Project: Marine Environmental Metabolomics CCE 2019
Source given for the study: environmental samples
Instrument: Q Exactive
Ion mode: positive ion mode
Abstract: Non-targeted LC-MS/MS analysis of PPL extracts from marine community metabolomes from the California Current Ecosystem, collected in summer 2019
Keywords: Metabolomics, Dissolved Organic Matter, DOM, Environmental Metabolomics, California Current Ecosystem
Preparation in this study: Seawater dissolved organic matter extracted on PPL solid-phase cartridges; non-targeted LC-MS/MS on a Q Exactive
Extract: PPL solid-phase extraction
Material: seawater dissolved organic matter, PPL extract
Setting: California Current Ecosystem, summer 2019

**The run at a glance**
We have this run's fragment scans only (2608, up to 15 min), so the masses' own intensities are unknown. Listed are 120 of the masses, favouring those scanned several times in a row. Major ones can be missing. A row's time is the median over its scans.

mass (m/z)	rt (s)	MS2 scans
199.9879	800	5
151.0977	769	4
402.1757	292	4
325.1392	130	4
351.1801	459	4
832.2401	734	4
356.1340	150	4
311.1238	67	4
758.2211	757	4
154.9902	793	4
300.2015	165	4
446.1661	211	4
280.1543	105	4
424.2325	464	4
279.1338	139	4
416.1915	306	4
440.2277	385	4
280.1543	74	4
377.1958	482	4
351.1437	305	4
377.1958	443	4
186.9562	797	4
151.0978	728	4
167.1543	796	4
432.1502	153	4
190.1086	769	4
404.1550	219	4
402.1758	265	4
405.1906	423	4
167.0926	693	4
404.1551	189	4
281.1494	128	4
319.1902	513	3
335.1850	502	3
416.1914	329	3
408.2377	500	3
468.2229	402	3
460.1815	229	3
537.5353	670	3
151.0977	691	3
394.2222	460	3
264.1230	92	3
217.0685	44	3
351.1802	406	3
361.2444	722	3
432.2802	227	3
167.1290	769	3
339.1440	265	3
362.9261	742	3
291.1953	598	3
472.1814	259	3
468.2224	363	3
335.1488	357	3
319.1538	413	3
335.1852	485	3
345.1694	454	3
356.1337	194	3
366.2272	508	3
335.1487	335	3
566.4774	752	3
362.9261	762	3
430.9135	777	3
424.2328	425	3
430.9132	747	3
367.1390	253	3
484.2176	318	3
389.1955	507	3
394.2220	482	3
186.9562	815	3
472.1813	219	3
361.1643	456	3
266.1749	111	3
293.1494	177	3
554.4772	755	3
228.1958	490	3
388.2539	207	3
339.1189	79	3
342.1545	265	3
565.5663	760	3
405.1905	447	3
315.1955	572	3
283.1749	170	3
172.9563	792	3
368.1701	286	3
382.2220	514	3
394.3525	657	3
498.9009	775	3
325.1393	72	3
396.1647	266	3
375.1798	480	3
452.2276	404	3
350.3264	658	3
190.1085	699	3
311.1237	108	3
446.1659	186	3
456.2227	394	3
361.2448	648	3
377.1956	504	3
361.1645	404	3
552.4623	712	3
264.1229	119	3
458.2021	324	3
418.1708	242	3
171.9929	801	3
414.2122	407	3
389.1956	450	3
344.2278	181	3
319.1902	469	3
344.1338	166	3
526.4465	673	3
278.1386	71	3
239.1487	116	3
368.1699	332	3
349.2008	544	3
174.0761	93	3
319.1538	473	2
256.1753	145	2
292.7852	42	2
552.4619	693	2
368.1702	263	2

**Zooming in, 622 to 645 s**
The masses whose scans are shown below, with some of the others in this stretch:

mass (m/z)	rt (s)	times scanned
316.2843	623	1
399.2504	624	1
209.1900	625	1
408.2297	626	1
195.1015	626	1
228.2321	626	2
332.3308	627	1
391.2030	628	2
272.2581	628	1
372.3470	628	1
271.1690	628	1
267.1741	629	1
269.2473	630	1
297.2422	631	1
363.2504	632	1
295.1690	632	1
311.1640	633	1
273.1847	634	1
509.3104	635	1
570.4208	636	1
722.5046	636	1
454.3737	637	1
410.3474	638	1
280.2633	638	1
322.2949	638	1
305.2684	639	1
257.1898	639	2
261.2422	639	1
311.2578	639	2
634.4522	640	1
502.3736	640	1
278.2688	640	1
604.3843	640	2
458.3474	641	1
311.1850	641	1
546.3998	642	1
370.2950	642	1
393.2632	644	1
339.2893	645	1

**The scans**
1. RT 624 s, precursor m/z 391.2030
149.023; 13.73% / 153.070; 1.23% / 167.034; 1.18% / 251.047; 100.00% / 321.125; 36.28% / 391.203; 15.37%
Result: Ion C22H32O4P+, likely [M+H]+ of C22H31O4P; structure open. Likely class: Organic phosphoric acids and derivatives.
Peaks: 251.047 C12H12O4P+; 321.125 C17H22O4P+; 391.203 C22H32O4P+ precursor
Possible structures for C22H31O4P [M+H]+ (probability): bis[4-(2-methylbutan-2-yl)phenyl] hydrogen phosphate, CCC(C)(C)c1ccc(OP(=O)(O)Oc2ccc(C(C)(C)CC)cc2)cc1 11%; none of these 89%

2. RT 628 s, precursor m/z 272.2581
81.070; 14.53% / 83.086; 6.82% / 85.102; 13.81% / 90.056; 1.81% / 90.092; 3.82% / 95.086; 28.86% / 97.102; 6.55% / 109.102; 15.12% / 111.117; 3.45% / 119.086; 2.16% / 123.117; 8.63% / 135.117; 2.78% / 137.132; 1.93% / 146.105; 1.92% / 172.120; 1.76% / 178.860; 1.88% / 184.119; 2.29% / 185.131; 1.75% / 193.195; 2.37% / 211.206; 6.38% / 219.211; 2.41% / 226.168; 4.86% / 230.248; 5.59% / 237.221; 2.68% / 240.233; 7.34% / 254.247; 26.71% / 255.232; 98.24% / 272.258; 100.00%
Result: Tentative: Myristoyl Ethanolamide (C16H33NO2, [M+H]+), CCCCCCCCCCCCCC(=O)NCCO, or a close isomer. The spectrum does not place double bonds or branches. Class: Organic nitrogen compounds > Organonitrogen compounds.
Peaks: 81.070 C6H9+; 83.086 C6H11+; 85.102 C6H13+; 95.086 C7H11+; 97.102 C7H13+; 109.102 C8H13+; 111.117 C8H15+; 123.117 C9H15+; 211.206 C14H27O+; 255.232 C16H31O2+; 272.258 C16H34NO2+ precursor

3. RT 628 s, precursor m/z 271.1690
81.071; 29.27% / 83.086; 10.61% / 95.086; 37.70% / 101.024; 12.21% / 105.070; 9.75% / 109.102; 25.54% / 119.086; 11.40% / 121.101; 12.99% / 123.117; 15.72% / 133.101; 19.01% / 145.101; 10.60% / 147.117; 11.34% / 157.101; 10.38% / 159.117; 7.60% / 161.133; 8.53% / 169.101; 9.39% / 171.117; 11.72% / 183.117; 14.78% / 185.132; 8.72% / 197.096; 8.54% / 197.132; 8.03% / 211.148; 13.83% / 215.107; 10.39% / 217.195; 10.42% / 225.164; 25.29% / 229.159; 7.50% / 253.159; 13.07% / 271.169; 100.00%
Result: Composition C18H23O2+; not identified further.
Peaks: 81.071 C6H9+; 83.086 C6H11+; 95.086 C7H11+; 105.070 C8H9+; 109.102 C8H13+; 119.086 C9H11+; 121.101 C9H13+; 123.117 C9H15+; 133.101 C10H13+; 147.117 C11H15+; 157.101 C12H13+; 159.117 C12H15+; 161.133 C12H17+; 169.101 C13H13+; 171.117 C13H15+; 183.117 C14H15+; 185.132 C14H17+; 197.096 C14H13O+; 197.132 C15H17+; 211.148 C16H19+; 215.107 C14H15O2+; 225.164 C17H21+; 229.159 C16H21O+; 253.159 C18H21O+; 271.169 C18H23O2+ precursor

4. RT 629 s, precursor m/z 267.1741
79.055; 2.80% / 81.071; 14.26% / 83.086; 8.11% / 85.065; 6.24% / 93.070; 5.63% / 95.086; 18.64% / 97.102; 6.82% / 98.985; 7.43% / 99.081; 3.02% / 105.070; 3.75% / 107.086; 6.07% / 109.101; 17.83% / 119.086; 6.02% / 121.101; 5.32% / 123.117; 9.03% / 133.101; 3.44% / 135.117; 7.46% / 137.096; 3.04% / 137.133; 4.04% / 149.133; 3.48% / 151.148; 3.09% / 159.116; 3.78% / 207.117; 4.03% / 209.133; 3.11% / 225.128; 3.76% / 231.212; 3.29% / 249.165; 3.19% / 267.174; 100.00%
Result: Best ion formula, uncertain: C19H23O+.
Peaks: 79.055 C6H7+; 81.071 C6H9+; 83.086 C6H11+; 85.065 C5H9O+; 93.070 C7H9+; 95.086 C7H11+; 97.102 C7H13+; 99.081 C6H11O+; 105.070 C8H9+; 107.086 C8H11+; 109.101 C8H13+; 119.086 C9H11+; 121.101 C9H13+; 123.117 C9H15+; 133.101 C10H13+; 135.117 C10H15+; 137.096 C9H13O+; 137.133 C10H17+; 149.133 C11H17+; 151.148 C11H19+; 159.116 C12H15+; 207.117 C16H15+; 209.133 C16H17+; 225.128 C16H17O+; 249.165 C19H21+; 267.174 C19H23O+ precursor

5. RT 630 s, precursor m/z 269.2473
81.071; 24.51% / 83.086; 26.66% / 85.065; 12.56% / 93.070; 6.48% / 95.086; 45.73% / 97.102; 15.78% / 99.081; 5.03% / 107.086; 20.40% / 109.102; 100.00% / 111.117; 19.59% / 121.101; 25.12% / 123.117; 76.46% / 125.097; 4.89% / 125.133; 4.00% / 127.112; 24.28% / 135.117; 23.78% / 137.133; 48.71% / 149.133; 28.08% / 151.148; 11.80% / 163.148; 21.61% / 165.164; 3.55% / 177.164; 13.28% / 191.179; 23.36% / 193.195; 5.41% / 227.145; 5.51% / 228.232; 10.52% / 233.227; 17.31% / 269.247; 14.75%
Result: Ion C17H33O2+, likely [M+H]+ of C17H32O2; structure open.
Peaks: 81.071 C6H9+; 83.086 C6H11+; 85.065 C5H9O+; 93.070 C7H9+; 95.086 C7H11+; 97.102 C7H13+; 99.081 C6H11O+; 107.086 C8H11+; 109.102 C8H13+; 111.117 C8H15+; 121.101 C9H13+; 123.117 C9H15+; 125.097 C8H13O+; 125.133 C9H17+; 127.112 C8H15O+; 135.117 C10H15+; 137.133 C10H17+; 151.148 C11H19+; 191.179 C14H23+; 193.195 C14H25+; 233.227 C17H29+; 269.247 C17H33O2+ precursor

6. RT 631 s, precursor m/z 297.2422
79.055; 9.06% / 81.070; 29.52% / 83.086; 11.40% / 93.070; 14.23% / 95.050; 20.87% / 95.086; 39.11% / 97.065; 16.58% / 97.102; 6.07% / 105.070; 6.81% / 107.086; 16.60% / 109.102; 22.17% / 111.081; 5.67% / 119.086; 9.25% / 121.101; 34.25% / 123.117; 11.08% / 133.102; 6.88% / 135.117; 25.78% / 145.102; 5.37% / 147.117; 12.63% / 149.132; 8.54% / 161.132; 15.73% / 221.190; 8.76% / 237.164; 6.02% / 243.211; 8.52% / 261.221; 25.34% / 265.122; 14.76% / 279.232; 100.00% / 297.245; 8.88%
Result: Composition C18H33O3+; not identified further.
Peaks: 79.055 C6H7+; 81.070 C6H9+; 83.086 C6H11+; 93.070 C7H9+; 95.050 C6H7O+; 95.086 C7H11+; 97.065 C6H9O+; 97.102 C7H13+; 105.070 C8H9+; 107.086 C8H11+; 109.102 C8H13+; 111.081 C7H11O+; 119.086 C9H11+; 121.101 C9H13+; 123.117 C9H15+; 133.102 C10H13+; 135.117 C10H15+; 147.117 C11H15+; 149.132 C11H17+; 161.132 C12H17+; 221.190 C15H25O+; 243.211 C18H27+; 261.221 C18H29O+; 279.232 C18H31O2+; 297.245 C18H33O3+ precursor

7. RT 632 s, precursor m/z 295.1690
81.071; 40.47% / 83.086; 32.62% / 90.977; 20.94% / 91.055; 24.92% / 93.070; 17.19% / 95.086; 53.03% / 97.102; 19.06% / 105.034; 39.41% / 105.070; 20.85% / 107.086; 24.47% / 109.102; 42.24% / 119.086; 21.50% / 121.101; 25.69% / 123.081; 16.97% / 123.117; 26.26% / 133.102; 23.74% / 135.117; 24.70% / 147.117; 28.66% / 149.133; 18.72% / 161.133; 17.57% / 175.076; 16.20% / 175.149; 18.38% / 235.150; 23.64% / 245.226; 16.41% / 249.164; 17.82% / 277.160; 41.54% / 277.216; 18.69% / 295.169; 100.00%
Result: Composition C20H23O2+; not identified further.
Peaks: 81.071 C6H9+; 83.086 C6H11+; 91.055 C7H7+; 93.070 C7H9+; 95.086 C7H11+; 97.102 C7H13+; 105.034 C7H5O+; 105.070 C8H9+; 107.086 C8H11+; 109.102 C8H13+; 119.086 C9H11+; 121.101 C9H13+; 123.081 C8H11O+; 123.117 C9H15+; 133.102 C10H13+; 135.117 C10H15+; 147.117 C11H15+; 149.133 C11H17+; 161.133 C12H17+; 175.076 C11H11O2+; 175.149 C13H19+; 249.164 C19H21+; 277.160 C20H21O+; 295.169 C20H23O2+ precursor

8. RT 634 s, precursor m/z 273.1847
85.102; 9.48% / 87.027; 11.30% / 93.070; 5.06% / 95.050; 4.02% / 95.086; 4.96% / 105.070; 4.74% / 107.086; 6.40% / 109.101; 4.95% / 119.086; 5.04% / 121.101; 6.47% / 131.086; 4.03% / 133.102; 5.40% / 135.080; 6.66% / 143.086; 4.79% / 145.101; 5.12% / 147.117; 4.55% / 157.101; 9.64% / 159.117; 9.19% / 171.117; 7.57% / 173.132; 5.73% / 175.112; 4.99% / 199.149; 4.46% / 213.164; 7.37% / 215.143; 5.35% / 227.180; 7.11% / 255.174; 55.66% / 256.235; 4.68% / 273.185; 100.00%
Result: Composition C18H25O2+; not identified further.
Peaks: 85.102 C6H13+; 93.070 C7H9+; 95.050 C6H7O+; 95.086 C7H11+; 105.070 C8H9+; 107.086 C8H11+; 109.101 C8H13+; 119.086 C9H11+; 121.101 C9H13+; 131.086 C10H11+; 133.102 C10H13+; 135.080 C9H11O+; 143.086 C11H11+; 147.117 C11H15+; 157.101 C12H13+; 159.117 C12H15+; 171.117 C13H15+; 173.132 C13H17+; 175.112 C12H15O+; 199.149 C15H19+; 213.164 C16H21+; 215.143 C15H19O+; 227.180 C17H23+; 255.174 C18H23O+; 273.185 C18H25O2+ precursor

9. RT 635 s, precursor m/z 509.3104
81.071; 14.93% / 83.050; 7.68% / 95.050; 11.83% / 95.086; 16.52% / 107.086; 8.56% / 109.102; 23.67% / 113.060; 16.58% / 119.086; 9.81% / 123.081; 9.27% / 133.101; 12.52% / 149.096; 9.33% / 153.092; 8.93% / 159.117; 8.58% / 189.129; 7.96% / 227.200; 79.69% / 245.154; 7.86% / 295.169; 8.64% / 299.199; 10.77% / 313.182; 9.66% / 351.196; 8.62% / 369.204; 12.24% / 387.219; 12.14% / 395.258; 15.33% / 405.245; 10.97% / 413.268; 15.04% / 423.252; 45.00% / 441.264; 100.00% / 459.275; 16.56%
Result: Ion C28H45O8+, likely [M+H]+ of C28H44O8; structure open.
Peaks: 81.071 C6H9+; 83.050 C5H7O+; 95.050 C6H7O+; 95.086 C7H11+; 107.086 C8H11+; 109.102 C8H13+; 113.060 C6H9O2+; 119.086 C9H11+; 123.081 C8H11O+; 133.101 C10H13+; 149.096 C10H13O+; 153.092 C9H13O2+; 159.117 C12H15+; 189.129 C13H17O+; 227.200 C14H27O2+; 245.154 C16H21O2+; 395.258 C26H35O3+; 441.264 C27H37O5+; 459.275 C27H39O6+

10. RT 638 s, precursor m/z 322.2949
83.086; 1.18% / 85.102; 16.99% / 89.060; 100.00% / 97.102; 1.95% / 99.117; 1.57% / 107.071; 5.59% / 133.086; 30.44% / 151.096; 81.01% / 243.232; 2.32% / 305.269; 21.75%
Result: [M+NH4]+ of C17H36O4; a weak lead is 2-[2-(2-undecoxyethoxy)ethoxy]ethanol, CCCCCCCCCCCOCCOCCOCCO or something close to it. Likely class: Organooxygen compounds.
Peaks: 85.102 C6H13+; 107.071 C4H11O3+; 151.096 C6H15O4+; 305.269 C17H37O4+

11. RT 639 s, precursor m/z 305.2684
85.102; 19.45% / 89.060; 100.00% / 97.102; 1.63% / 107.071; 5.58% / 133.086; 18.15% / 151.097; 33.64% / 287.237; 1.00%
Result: Comes out with scan 10, and together they fit one molecule, C17H36O4, as [M+NH4]+ there and [M+H]+ here. That would make the ion C17H37O4+.
Peaks: 85.102 C6H13+; 107.071 C4H11O3+; 151.097 C6H15O4+

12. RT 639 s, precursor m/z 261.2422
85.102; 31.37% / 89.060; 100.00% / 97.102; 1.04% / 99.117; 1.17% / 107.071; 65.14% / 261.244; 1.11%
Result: Composition C15H33O3+; not identified further. Likely class: Organooxygen compounds.
Peaks: 85.102 C6H13+; 107.071 C4H11O3+; 261.244 C15H33O3+ precursor

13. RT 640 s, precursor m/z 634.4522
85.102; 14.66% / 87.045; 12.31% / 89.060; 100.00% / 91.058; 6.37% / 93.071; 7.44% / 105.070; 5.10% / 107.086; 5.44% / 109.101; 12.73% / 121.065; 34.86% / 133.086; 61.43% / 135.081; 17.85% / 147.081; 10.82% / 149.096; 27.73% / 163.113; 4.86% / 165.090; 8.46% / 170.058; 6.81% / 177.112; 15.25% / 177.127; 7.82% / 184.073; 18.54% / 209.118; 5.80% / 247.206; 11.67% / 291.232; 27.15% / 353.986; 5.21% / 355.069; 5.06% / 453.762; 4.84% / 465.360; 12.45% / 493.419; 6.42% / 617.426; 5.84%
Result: Formula C33H60O10, ion [M+NH4]+. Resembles Nonoxynol-9 (C(COCCOCCOCCOCCOCCO)OCCOCCOCCOc1ccc(CCCCCCCCC)cc1) but not peak for peak; possibly an isomer.
Peaks: 85.102 C6H13+; 87.045 C4H7O2+; 89.060 C4H9O2+; 93.071 C7H9+; 121.065 C8H9O+; 133.086 C6H13O3+; 135.081 C9H11O+; 147.081 C10H11O+; 149.096 C10H13O+; 163.113 C11H15O+; 165.090 C10H13O2+; 177.112 C8H17O4+; 209.118 C12H17O3+; 247.206 C17H27O+; 291.232 C19H31O2+; 617.426 C33H61O10+

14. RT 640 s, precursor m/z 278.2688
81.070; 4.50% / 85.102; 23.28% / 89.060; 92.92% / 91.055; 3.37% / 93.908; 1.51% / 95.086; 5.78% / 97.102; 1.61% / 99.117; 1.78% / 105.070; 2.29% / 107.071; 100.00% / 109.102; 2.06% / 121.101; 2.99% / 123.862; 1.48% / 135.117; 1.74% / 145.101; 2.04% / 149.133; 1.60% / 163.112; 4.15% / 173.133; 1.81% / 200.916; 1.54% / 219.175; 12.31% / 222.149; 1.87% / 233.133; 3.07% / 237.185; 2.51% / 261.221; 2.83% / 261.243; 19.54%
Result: Ion C15H36NO3+, likely [M+NH4]+ of C15H32O3; structure open. Likely class: Organooxygen compounds.
Peaks: 81.070 C6H9+; 85.102 C6H13+; 95.086 C7H11+; 107.071 C4H11O3+; 261.243 C15H33O3+
Possible structures for C15H32O3 [M+NH4]+ (probability): 2-(2-undecoxyethoxy)ethanol, CCCCCCCCCCCOCCOCCO 40%; 2-[2-(9-methyldecoxy)ethoxy]ethanol, CC(C)CCCCCCCCOCCOCCO 5%; none of these 55%

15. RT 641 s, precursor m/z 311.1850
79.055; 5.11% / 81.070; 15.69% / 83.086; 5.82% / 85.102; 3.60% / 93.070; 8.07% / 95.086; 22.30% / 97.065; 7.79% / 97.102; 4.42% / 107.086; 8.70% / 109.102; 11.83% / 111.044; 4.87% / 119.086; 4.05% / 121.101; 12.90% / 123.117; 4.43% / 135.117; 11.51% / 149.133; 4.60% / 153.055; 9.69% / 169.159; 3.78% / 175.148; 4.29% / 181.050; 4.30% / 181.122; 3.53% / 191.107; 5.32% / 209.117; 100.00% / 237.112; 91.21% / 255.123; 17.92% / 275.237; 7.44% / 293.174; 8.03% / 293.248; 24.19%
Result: Composition C17H27O5+; not identified further.
Peaks: 79.055 C6H7+; 81.070 C6H9+; 83.086 C6H11+; 93.070 C7H9+; 95.086 C7H11+; 97.065 C6H9O+; 97.102 C7H13+; 107.086 C8H11+; 109.102 C8H13+; 111.044 C6H7O2+; 119.086 C9H11+; 121.101 C9H13+; 123.117 C9H15+; 135.117 C10H15+; 149.133 C11H17+; 153.055 C8H9O3+; 175.148 C13H19+; 181.050 C9H9O4+; 191.107 C12H15O2+; 209.117 C12H17O3+; 237.112 C13H17O4+; 255.123 C13H19O5+

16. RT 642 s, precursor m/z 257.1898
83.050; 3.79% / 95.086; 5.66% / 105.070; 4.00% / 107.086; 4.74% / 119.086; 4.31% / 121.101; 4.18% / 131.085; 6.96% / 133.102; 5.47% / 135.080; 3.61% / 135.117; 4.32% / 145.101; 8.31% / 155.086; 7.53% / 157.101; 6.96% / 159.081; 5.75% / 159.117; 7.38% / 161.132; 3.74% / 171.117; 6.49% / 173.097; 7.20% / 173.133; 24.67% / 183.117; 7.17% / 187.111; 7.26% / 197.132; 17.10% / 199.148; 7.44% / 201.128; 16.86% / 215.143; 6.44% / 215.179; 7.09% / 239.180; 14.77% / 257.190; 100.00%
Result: Composition C18H25O+; not identified further.
Peaks: 83.050 C5H7O+; 95.086 C7H11+; 105.070 C8H9+; 107.086 C8H11+; 119.086 C9H11+; 121.101 C9H13+; 131.085 C10H11+; 133.102 C10H13+; 135.080 C9H11O+; 135.117 C10H15+; 155.086 C12H11+; 157.101 C12H13+; 159.081 C11H11O+; 159.117 C12H15+; 161.132 C12H17+; 171.117 C13H15+; 173.097 C12H13O+; 173.133 C13H17+; 183.117 C14H15+; 187.111 C13H15O+; 197.132 C15H17+; 199.148 C15H19+; 201.128 C14H17O+; 215.143 C15H19O+; 239.180 C18H23+; 257.190 C18H25O+ precursor

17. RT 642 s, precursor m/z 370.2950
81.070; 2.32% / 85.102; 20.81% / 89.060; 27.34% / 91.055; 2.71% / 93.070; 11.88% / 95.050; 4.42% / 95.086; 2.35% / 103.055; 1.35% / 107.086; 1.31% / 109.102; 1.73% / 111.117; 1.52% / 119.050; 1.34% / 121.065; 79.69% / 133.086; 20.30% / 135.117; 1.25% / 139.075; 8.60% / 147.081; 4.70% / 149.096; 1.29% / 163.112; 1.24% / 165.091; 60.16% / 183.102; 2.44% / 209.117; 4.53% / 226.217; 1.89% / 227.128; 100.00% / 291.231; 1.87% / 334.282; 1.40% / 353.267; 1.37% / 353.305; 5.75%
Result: Ion C21H40NO4+, likely [M+NH4]+ of C21H36O4; structure open. Likely class: Phenol ethers.
Peaks: 85.102 C6H13+; 93.070 C7H9+; 95.050 C6H7O+; 121.065 C8H9O+; 139.075 C8H11O2+; 147.081 C10H11O+; 165.091 C10H13O2+; 227.128 C12H19O4+
Possible structures for C21H36O4 [M+NH4]+ (probability): CCCCCCC(C)(C)c1ccc(OCCOCCOCCO)cc1 29%; none of these 71%

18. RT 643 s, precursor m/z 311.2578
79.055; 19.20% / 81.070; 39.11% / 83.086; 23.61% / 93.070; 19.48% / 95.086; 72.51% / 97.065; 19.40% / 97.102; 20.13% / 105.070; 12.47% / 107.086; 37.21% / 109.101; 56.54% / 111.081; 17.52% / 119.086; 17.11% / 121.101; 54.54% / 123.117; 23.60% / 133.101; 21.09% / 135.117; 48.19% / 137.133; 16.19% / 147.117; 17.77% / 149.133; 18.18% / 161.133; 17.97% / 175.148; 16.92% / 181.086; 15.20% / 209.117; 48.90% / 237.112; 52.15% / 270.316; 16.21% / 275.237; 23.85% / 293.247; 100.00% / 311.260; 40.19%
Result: Composition C19H35O3+; not identified further.
Peaks: 79.055 C6H7+; 81.070 C6H9+; 83.086 C6H11+; 93.070 C7H9+; 95.086 C7H11+; 97.065 C6H9O+; 97.102 C7H13+; 105.070 C8H9+; 107.086 C8H11+; 109.101 C8H13+; 111.081 C7H11O+; 119.086 C9H11+; 121.101 C9H13+; 123.117 C9H15+; 133.101 C10H13+; 135.117 C10H15+; 137.133 C10H17+; 147.117 C11H15+; 149.133 C11H17+; 161.133 C12H17+; 275.237 C19H31O+; 311.260 C19H35O3+ precursor

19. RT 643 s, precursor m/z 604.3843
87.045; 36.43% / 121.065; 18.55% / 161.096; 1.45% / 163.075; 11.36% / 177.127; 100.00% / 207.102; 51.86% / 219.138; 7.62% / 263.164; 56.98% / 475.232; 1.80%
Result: Likely Cc1cc(CCC(=O)OCCOCCOCCOC(=O)CCc2cc(C)c(O)c(C(C)(C)C)c2)cc(C(C)(C)C)c1O (C34H50O8, [M+NH4]+). Likely class: Benzene and substituted derivatives.
Peaks: 87.045 C4H7O2+; 121.065 C8H9O+; 163.075 C10H11O2+; 177.127 C12H17O+ from *Cc1cc(C)c(O)c(C(C)(C)C)c1; 207.102 C12H15O3+; 219.138 C14H19O2+ from *C(=O)CCc1cc(C)c(O)c(C(C)(C)C)c1; 263.164 C16H23O3+ from *CCOC(=O)CCc1cc(C)c(O)c(C(C)(C)C)c1
Possible structures for C34H50O8 [M+NH4]+ (probability): Cc1cc(CCC(=O)OCCOCCOCCOC(=O)CCc2cc(C)c(O)c(C(C)(C)C)c2)cc(C(C)(C)C)c1O 85%; none of these 15%

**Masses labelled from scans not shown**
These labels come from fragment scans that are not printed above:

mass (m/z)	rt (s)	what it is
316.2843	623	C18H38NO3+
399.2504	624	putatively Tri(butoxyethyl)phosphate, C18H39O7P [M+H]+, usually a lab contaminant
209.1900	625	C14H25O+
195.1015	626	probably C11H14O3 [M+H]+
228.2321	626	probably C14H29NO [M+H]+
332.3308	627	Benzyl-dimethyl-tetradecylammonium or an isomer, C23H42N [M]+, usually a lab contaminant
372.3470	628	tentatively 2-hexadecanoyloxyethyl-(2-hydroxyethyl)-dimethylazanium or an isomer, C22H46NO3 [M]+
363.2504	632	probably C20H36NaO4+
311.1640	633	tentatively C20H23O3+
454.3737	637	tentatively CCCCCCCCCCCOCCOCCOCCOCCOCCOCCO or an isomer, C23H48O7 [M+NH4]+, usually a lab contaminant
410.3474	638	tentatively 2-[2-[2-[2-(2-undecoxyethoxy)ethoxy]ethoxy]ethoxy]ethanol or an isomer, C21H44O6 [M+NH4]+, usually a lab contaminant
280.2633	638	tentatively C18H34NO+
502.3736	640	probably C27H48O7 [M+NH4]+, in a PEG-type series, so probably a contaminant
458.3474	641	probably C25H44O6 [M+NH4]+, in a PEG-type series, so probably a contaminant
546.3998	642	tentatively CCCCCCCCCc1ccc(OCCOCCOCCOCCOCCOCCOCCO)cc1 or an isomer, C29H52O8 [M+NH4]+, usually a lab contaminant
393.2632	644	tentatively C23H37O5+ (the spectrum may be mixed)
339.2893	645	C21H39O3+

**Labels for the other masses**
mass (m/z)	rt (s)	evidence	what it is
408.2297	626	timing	probably [M+NH4]+ of the molecule that gives 391.2030 (C22H31O4P)
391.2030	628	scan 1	probably C22H31O4P [M+H]+
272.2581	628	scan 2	tentatively Myristoyl Ethanolamide or an isomer, C16H33NO2 [M+H]+
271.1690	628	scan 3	C18H23O2+
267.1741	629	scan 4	tentatively C19H23O+
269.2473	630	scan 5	probably C17H32O2 [M+H]+
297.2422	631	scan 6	C18H33O3+
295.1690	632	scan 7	C20H23O2+
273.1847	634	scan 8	C18H25O2+
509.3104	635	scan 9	probably C28H44O8 [M+H]+
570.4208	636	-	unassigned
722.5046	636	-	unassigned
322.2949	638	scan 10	tentatively 2-[2-(2-undecoxyethoxy)ethoxy]ethanol or an isomer, C17H36O4 [M+NH4]+, usually a lab contaminant
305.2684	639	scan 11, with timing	probably [M+H]+ of the molecule that gives 322.2949 (tentatively 2-[2-(2-undecoxyethoxy)ethoxy]ethanol or an isomer), usually a lab contaminant
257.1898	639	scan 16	C18H25O+
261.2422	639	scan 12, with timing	probably [M+H]+ of the molecule that gives 278.2688 (C15H32O3)
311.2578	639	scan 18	C19H35O3+
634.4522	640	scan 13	tentatively Nonoxynol-9 or an isomer, C33H60O10 [M+NH4]+, usually a lab contaminant
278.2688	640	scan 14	probably C15H32O3 [M+NH4]+
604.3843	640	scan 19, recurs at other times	likely Cc1cc(CCC(=O)OCCOCCOCCOC(=O)CCc2cc(C)c(O)c(C(C)(C)C)c2)cc(C(C)(C)C)c1O, C34H50O8 [M+NH4]+, usually a lab contaminant (perhaps background, or a peak's tail)
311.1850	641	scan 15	C17H27O5+
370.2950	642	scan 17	probably C21H36O4 [M+NH4]+, in a PEG-type series, so probably a contaminant

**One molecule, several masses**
- At 628 s, 2 masses probably come from one molecule, C22H31O4P: 391.2030 [M+H]+ and 408.2297 [M+NH4]+.
- At 638 s, 2 masses probably come from one molecule, tentatively 2-[2-(2-undecoxyethoxy)ethoxy]ethanol or an isomer (C17H36O4), usually a lab contaminant: 322.2949 [M+NH4]+ and 305.2684 [M+H]+.
- At 640 s, 2 masses probably come from one molecule, C15H32O3: 278.2688 [M+NH4]+ and 261.2422 [M+H]+.